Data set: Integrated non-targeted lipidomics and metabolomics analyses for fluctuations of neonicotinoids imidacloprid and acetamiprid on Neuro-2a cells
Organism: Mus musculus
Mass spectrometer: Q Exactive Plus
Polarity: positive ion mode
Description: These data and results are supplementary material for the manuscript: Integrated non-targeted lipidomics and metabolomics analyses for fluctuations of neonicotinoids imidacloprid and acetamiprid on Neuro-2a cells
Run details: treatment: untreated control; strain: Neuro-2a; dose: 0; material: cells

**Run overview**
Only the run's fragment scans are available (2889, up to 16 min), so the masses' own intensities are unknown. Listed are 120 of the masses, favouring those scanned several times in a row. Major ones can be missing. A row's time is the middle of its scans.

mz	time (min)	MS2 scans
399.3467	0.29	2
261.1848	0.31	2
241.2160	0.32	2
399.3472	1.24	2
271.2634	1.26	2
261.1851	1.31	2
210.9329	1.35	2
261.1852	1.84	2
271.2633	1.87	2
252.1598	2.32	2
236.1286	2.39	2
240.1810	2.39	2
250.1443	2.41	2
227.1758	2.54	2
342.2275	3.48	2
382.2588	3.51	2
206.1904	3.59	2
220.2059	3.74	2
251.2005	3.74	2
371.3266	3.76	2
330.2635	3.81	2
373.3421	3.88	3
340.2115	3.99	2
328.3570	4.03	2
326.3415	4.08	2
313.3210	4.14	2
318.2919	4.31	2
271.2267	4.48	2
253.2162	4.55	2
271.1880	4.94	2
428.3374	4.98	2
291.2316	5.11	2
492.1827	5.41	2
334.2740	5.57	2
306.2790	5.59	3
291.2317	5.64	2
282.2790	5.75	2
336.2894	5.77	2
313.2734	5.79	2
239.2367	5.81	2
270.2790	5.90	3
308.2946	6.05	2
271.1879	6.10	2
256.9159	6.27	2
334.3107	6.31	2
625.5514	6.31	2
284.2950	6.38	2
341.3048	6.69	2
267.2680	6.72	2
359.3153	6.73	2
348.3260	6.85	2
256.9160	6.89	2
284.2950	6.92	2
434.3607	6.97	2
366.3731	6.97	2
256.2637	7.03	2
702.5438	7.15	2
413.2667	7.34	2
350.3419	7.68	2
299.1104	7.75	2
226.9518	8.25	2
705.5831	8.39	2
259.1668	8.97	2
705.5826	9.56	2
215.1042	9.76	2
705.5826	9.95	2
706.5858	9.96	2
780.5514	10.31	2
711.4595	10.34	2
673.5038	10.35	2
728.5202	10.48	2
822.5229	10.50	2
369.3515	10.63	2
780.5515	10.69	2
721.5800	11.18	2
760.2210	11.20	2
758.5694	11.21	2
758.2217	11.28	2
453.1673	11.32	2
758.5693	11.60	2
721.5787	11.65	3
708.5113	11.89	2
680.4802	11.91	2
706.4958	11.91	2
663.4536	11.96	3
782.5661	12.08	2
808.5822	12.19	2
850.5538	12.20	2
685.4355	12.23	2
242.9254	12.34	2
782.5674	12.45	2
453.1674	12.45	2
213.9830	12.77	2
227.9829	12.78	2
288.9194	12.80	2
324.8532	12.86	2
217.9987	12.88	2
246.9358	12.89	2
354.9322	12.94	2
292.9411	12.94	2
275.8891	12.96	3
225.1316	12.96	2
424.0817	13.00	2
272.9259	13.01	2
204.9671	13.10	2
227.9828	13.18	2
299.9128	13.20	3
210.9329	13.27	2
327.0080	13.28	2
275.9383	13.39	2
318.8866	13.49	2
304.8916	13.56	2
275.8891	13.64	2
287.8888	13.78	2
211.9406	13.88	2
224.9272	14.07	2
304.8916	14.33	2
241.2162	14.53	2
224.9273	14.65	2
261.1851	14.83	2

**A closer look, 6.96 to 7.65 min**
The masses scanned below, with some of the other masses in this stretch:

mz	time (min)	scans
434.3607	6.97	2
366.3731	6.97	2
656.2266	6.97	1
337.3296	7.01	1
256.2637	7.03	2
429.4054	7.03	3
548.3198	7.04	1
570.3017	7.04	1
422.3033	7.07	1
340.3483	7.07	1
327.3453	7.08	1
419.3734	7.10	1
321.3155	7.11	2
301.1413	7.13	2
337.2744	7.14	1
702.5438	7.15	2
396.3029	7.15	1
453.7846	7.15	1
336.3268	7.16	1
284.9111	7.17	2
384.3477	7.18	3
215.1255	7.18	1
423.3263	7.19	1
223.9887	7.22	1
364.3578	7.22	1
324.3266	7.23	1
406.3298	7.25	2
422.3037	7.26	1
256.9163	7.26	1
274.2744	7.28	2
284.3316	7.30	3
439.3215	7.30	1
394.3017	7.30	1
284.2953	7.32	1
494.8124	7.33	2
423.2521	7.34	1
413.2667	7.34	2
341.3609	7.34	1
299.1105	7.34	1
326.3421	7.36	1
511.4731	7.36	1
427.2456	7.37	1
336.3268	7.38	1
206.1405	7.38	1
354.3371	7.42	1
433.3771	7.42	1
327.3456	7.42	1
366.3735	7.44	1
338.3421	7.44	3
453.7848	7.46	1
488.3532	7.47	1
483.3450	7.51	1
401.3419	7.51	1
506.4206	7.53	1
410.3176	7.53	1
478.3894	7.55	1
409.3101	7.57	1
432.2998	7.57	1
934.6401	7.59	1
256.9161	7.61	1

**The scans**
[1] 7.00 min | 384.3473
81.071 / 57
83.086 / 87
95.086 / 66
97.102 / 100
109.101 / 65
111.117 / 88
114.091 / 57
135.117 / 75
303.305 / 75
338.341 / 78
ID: Ion C23H46NO3+, likely [M+H]+ of C23H45NO3; structure open. Estimated probability 0.82.
Fragment ions:
  338.341 C22H44NO+ (loss of CH2O2)
  303.305 C22H39+
  135.117 C10H15+
  114.091 C6H12NO+
  111.117 C8H15+
  109.101 C8H13+
  97.102 C7H13+
  95.086 C7H11+
  83.086 C6H11+
  81.071 C6H9+

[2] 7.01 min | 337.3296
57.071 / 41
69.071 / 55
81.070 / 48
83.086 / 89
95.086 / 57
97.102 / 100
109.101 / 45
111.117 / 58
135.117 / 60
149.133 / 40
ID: Best ion formula, uncertain: C22H42NO+. The selected precursor is its M+1 isotope peak. Estimated probability 0.78.

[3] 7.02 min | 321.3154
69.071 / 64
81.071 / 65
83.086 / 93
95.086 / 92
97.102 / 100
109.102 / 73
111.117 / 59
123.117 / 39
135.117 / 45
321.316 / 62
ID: Composition C22H41O+; not identified further. Estimated probability 1.00.
Fragment ions:
  321.316 C22H41O+ precursor
  135.117 C10H15+
  123.117 C9H15+
  111.117 C8H15+
  109.102 C8H13+
  97.102 C7H13+
  95.086 C7H11+
  83.086 C6H11+
  81.071 C6H9+
  69.071 C5H9+

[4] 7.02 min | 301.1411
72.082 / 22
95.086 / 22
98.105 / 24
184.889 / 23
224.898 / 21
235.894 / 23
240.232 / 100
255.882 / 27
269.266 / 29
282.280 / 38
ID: Low-mass fragments fit 95.086 C7H11+, 72.082 C4H10N+.

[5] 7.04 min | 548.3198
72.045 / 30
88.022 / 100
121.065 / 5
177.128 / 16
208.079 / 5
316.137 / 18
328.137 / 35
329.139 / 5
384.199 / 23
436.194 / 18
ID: Best ion formula, uncertain: C34H46NO3S+. Estimated probability 0.57.
Fragment ions:
  436.194 C26H30NO3S+
  384.199 C23H30NO2S+
  328.137 C19H22NO2S+
  316.137 C18H22NO2S+
  208.079 C11H14NOS+
  177.128 C12H17O+
  121.065 C8H9O+
  88.022 C3H6NS+
  72.045 C3H6NO+

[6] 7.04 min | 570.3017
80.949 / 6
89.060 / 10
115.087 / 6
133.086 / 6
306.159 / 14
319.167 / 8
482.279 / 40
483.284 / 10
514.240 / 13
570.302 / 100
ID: Losses from the precursor: C4H8 to 514.240. Low-mass fragments fit 133.086 C6H13O3+, 115.087 C5H11N2O+, 89.060 C4H9O2+. Often a marker: 133.086 (polyethylene glycol unit), 89.060 (polyethylene glycol unit); isomers are possible.

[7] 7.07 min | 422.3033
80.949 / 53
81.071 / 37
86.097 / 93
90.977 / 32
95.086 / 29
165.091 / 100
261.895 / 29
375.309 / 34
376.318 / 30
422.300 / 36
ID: Best ion formula, uncertain: C23H45KNO3+. Another ion of the same compound would help confirm this. Estimated probability 0.84.
Fragment ions:
  422.300 C23H45KNO3+ precursor
  165.091 C10H13O2+
  95.086 C7H11+
  86.097 C5H12N+
  81.071 C6H9+

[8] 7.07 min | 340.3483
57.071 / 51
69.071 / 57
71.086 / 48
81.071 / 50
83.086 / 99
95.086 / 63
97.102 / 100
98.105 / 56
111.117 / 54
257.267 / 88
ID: Low-mass fragments fit 111.117 C8H15+, 97.102 C7H13+, 95.086 C7H11+, 83.086 C6H11+, 81.071 C6H9+, 71.086 C5H11+, 69.071 C5H9+.

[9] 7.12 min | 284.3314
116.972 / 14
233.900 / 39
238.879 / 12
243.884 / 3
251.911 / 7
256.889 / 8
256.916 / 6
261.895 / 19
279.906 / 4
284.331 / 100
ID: Reads as inorganic or metal-containing ion. Estimated probability 0.80.

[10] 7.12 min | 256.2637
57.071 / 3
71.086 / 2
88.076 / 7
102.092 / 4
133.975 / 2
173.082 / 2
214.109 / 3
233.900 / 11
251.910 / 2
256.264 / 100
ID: Composition C16H34NO+; not identified further.

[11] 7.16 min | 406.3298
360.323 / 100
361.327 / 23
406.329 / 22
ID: Best ion formula, uncertain: C23H45NNaO3+. Estimated probability 0.52.
Fragment ions:
  406.329 C23H45NNaO3+ precursor
  360.323 C22H43NNaO+ (loss of CH2O2)
Structure candidates for C23H45NO3 [M+Na]+, most likely first:
  Serinolamide A, CCCCCCCCCCCCCC=CCCC(=O)N(C)C(CO)COC 21%
  none of these 79%

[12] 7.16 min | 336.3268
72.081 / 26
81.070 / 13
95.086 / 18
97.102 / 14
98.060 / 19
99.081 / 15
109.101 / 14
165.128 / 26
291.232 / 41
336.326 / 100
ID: Best ion formula, uncertain: C22H42NO+. This scan alone may not settle the call. Estimated probability 0.88.
Fragment ions:
  336.326 C22H42NO+ precursor
  165.128 C11H17O+
  109.101 C8H13+
  99.081 C6H11O+
  98.060 C5H8NO+
  97.102 C7H13+
  95.086 C7H11+
  81.070 C6H9+
  72.081 C4H10N+

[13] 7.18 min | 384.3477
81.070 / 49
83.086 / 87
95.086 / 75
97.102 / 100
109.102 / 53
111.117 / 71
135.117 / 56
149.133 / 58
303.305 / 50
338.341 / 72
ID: Ion C23H46NO3+, likely [M+H]+ of C23H45NO3; structure open. Estimated probability 0.95.
Fragment ions:
  338.341 C22H44NO+ (loss of CH2O2)
  303.305 C22H39+
  149.133 C11H17+
  135.117 C10H15+
  111.117 C8H15+
  109.102 C8H13+
  97.102 C7H13+
  95.086 C7H11+
  83.086 C6H11+
  81.070 C6H9+
Structure candidates for C23H45NO3 [M+H]+, most likely first:
  23-amino-23-oxotricosanoic acid, NC(=O)CCCCCCCCCCCCCCCCCCCCCC(=O)O 14%
  none of these 86%

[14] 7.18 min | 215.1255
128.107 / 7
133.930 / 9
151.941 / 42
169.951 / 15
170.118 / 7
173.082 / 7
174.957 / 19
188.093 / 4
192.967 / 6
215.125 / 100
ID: Low-mass fragments fit 170.118 C9H16NO2+.

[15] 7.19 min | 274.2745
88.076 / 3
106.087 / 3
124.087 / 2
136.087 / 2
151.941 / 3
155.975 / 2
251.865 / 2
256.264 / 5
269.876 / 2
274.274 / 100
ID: Composition C16H36NO2+; not identified further.

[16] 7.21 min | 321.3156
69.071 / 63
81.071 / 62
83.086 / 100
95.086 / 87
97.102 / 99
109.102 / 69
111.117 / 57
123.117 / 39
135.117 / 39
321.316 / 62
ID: Composition C22H41O+; not identified further. This scan alone may not settle the call. Estimated probability 0.91.
Fragment ions:
  321.316 C22H41O+ precursor
  135.117 C10H15+
  123.117 C9H15+
  111.117 C8H15+
  109.102 C8H13+
  97.102 C7H13+
  95.086 C7H11+
  83.086 C6H11+
  81.071 C6H9+
  69.071 C5H9+

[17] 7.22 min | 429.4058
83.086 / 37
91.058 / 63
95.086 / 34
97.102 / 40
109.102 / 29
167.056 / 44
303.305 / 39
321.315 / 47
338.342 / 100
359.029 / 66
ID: Low-mass fragments fit 109.102 C8H13+, 97.102 C7H13+, 95.086 C7H11+, 83.086 C6H11+.

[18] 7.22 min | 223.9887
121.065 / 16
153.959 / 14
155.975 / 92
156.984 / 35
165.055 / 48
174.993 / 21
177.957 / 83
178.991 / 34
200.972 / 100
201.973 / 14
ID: Reads as inorganic or metal-containing ion. This scan alone may not settle the call. Estimated probability 0.78.

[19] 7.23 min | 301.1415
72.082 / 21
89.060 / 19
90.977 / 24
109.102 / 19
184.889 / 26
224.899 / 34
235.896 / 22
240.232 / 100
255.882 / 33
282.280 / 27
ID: Best ion formula, uncertain: C16H22NaO4+. Possibly formed in the source.

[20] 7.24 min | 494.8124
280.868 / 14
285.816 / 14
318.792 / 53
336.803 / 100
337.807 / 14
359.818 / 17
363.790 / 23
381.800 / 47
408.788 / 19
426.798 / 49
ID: Reads as inorganic or metal-containing ion. Estimated probability 0.80.

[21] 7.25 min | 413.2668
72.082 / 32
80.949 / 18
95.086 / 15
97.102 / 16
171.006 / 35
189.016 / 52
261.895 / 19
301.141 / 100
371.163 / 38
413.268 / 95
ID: [M+Na]+ of C24H38O4; a weak lead is Diisooctyl phthalate, CC(C)CCCCCOC(=O)c1ccccc1C(=O)OCCCCCC(C)C or something close to it. Estimated probability 0.56.
Fragment ions:
  413.268 C24H38NaO4+ precursor
  301.141 C16H22NaO4+
  189.016 C8H6NaO4+
  97.102 C7H13+
  95.086 C7H11+

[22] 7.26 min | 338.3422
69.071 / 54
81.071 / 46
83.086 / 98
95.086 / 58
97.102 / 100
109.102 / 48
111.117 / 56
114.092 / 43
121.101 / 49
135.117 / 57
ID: Lipid FA 22:1 amide (C22H43NO, [M+H]+), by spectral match. The chain is known only by its carbons and double bonds.
Fragment ions:
  135.117 C10H15+
  121.101 C9H13+
  114.092 C6H12NO+
  111.117 C8H15+
  109.102 C8H13+
  97.102 C7H13+
  95.086 C7H11+
  83.086 C6H11+
  81.071 C6H9+
  69.071 C5H9+

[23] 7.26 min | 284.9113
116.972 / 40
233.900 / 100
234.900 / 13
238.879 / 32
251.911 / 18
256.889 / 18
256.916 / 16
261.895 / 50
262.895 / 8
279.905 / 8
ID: Reads as inorganic or metal-containing ion. Estimated probability 0.80.

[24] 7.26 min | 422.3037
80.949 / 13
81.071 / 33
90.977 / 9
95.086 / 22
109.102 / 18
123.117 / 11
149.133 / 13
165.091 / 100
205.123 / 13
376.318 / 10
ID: Low-mass fragments fit 149.133 C11H17+, 123.117 C9H15+, 109.102 C8H13+, 95.086 C7H11+, 81.071 C6H9+. Candidate ion formulas, none certain: C28H40NO2+, score 0.25.

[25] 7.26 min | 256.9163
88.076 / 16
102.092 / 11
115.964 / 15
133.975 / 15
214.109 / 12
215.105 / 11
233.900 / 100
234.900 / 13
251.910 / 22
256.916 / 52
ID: Not annotated.

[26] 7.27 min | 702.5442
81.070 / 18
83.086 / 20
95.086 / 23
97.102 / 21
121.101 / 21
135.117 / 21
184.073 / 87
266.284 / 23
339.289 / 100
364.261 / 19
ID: Composition C39H77NO7P+; not identified further. Estimated probability 0.99. Likely class: Glycerophospholipids.
Fragment ions:
  364.261 C18H39NO4P+
  339.289 C21H39O3+
  266.284 C18H36N+
  184.073 C5H15NO4P+
  135.117 C10H15+
  121.101 C9H13+
  97.102 C7H13+
  95.086 C7H11+
  83.086 C6H11+
  81.070 C6H9+

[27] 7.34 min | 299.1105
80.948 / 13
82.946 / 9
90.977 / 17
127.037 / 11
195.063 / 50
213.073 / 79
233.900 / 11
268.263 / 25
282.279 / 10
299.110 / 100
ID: Ion C12H20NaO7+, likely [M+Na]+ of C12H20O7; structure open. Estimated probability 0.95.
Fragment ions:
  299.110 C12H20NaO7+ precursor
  213.073 C8H14NaO5+ (loss of C4H6O2)
  195.063 C8H12NaO4+
  127.037 C4H8NaO3+

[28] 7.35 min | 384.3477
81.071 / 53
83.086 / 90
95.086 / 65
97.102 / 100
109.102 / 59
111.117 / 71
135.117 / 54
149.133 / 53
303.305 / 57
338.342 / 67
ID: Ion C23H46NO3+, likely [M+H]+ of C23H45NO3; structure open. Estimated probability 0.96.
Fragment ions:
  338.342 C22H44NO+ (loss of CH2O2)
  303.305 C22H39+
  149.133 C11H17+
  135.117 C10H15+
  111.117 C8H15+
  109.102 C8H13+
  97.102 C7H13+
  95.086 C7H11+
  83.086 C6H11+
  81.071 C6H9+

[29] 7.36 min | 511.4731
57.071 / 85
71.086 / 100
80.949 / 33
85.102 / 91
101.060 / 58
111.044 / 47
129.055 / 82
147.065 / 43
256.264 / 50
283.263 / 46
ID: Composition C32H63O4+; not identified further. Estimated probability 0.98.
Fragment ions:
  283.263 C18H35O2+
  147.065 C6H11O4+
  129.055 C6H9O3+
  111.044 C6H7O2+
  101.060 C5H9O2+
  85.102 C6H13+
  71.086 C5H11+
  57.071 C4H9+

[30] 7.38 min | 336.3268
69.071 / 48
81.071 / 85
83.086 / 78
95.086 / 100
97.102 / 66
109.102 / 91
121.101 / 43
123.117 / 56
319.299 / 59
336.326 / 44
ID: Ion C22H42NO+, likely [M+H]+ of C22H41NO; structure open. Estimated probability 0.92.
Fragment ions:
  336.326 C22H42NO+ precursor
  319.299 C22H39O+ (loss of NH3)
  123.117 C9H15+
  121.101 C9H13+
  109.102 C8H13+
  97.102 C7H13+
  95.086 C7H11+
  83.086 C6H11+
  81.071 C6H9+
  69.071 C5H9+

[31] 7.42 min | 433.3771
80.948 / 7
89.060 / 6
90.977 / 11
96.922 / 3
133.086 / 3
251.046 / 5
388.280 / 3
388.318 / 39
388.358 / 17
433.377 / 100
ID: Losses from the precursor: CH3NO to 388.358. Low-mass fragments fit 133.086 C6H13O3+, 89.060 C4H9O2+. Often a marker: 89.060 (polyethylene glycol unit); isomers are possible.

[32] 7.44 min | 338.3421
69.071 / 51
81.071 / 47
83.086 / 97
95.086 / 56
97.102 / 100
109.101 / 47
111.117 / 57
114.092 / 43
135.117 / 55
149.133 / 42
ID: Composition C22H44NO+; not identified further. Estimated probability 0.98.
Fragment ions:
  149.133 C11H17+
  135.117 C10H15+
  114.092 C6H12NO+
  111.117 C8H15+
  109.101 C8H13+
  97.102 C7H13+
  95.086 C7H11+
  83.086 C6H11+
  81.071 C6H9+
  69.071 C5H9+

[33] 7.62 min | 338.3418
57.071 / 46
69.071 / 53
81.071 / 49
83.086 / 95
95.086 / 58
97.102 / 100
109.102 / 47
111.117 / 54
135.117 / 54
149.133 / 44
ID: [M+H]+ of FA 22:1 amide, C22H43NO; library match, given at the level the spectrum supports. Double-bond position and branching are not determined.
Fragment ions:
  149.133 C11H17+
  135.117 C10H15+
  111.117 C8H15+
  109.102 C8H13+
  97.102 C7H13+
  95.086 C7H11+
  83.086 C6H11+
  81.071 C6H9+
  69.071 C5H9+
  57.071 C4H9+

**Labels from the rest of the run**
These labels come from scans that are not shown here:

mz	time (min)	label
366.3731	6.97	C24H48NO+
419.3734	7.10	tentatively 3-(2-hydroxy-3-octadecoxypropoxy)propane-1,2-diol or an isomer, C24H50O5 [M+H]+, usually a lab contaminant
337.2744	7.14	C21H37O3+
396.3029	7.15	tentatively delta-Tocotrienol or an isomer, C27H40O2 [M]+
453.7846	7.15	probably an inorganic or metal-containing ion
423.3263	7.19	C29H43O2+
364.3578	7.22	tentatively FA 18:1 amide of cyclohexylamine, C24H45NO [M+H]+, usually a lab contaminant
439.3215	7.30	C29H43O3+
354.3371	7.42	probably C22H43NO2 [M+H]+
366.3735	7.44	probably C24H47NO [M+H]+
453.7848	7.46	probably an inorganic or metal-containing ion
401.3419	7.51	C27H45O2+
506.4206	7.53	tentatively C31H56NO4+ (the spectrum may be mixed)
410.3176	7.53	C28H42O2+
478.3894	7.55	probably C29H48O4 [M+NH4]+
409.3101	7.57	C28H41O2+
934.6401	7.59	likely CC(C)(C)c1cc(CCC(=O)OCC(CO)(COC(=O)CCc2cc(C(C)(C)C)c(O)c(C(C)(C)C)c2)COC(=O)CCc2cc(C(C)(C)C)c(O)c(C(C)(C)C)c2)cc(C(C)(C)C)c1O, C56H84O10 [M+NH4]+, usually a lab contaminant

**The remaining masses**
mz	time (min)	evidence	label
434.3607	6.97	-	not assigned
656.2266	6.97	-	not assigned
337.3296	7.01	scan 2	perhaps an isotope peak of C22H42NO+
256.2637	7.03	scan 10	probably C16H34NO+
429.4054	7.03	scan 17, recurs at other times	not assigned (perhaps background, or a peak's tail)
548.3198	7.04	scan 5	tentatively C34H46NO3S+
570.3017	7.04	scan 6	not assigned
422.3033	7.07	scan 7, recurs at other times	tentatively C23H45KNO3+ (perhaps background, or a peak's tail)
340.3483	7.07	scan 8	not assigned
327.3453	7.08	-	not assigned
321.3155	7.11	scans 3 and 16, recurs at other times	C22H41O+ (perhaps background, or a peak's tail)
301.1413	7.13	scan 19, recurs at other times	tentatively C16H22NaO4+ (perhaps background, or a peak's tail)
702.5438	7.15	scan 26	C39H77NO7P+
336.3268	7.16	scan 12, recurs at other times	tentatively C22H42NO+ (perhaps background, or a peak's tail)
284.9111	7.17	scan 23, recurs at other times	probably an inorganic or metal-containing ion (perhaps background, or a peak's tail)
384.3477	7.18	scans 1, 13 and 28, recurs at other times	probably C23H45NO3 [M+H]+ (perhaps background, or a peak's tail)
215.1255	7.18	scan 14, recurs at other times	not assigned (perhaps background, or a peak's tail)
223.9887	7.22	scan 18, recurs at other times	probably an inorganic or metal-containing ion (perhaps background, or a peak's tail)
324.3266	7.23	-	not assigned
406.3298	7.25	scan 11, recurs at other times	tentatively C23H45NNaO3+ (perhaps background, or a peak's tail)
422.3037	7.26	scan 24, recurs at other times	not assigned (perhaps background, or a peak's tail)
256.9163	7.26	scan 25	not assigned
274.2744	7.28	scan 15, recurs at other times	probably C16H36NO2+ (perhaps background, or a peak's tail)
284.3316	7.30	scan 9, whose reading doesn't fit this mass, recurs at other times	not assigned (perhaps background, or a peak's tail)
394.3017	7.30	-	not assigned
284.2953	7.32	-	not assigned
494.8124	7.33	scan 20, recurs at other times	probably an inorganic or metal-containing ion (perhaps background, or a peak's tail)
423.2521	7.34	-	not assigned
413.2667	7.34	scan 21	tentatively Diisooctyl phthalate or an isomer, C24H38O4 [M+Na]+, usually a lab contaminant
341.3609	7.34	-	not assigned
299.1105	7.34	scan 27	probably C12H20O7 [M+Na]+
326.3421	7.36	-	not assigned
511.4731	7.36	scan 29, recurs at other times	C32H63O4+ (perhaps background, or a peak's tail)
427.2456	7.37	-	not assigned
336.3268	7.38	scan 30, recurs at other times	probably C22H41NO [M+H]+ (perhaps background, or a peak's tail)
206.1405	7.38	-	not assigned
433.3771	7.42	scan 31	not assigned
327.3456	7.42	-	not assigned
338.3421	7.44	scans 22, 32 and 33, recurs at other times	putatively FA 22:1 amide, C22H43NO [M+H]+, usually a lab contaminant (perhaps background, or a peak's tail)
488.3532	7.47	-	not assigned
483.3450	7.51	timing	probably [M+Na]+ of the molecule that gives 478.3894 (C29H48O4)
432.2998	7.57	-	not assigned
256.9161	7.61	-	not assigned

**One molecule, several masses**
- At 7.55 min, 2 masses probably come from one molecule, C29H48O4: 478.3894 [M+NH4]+ and 483.3450 [M+Na]+.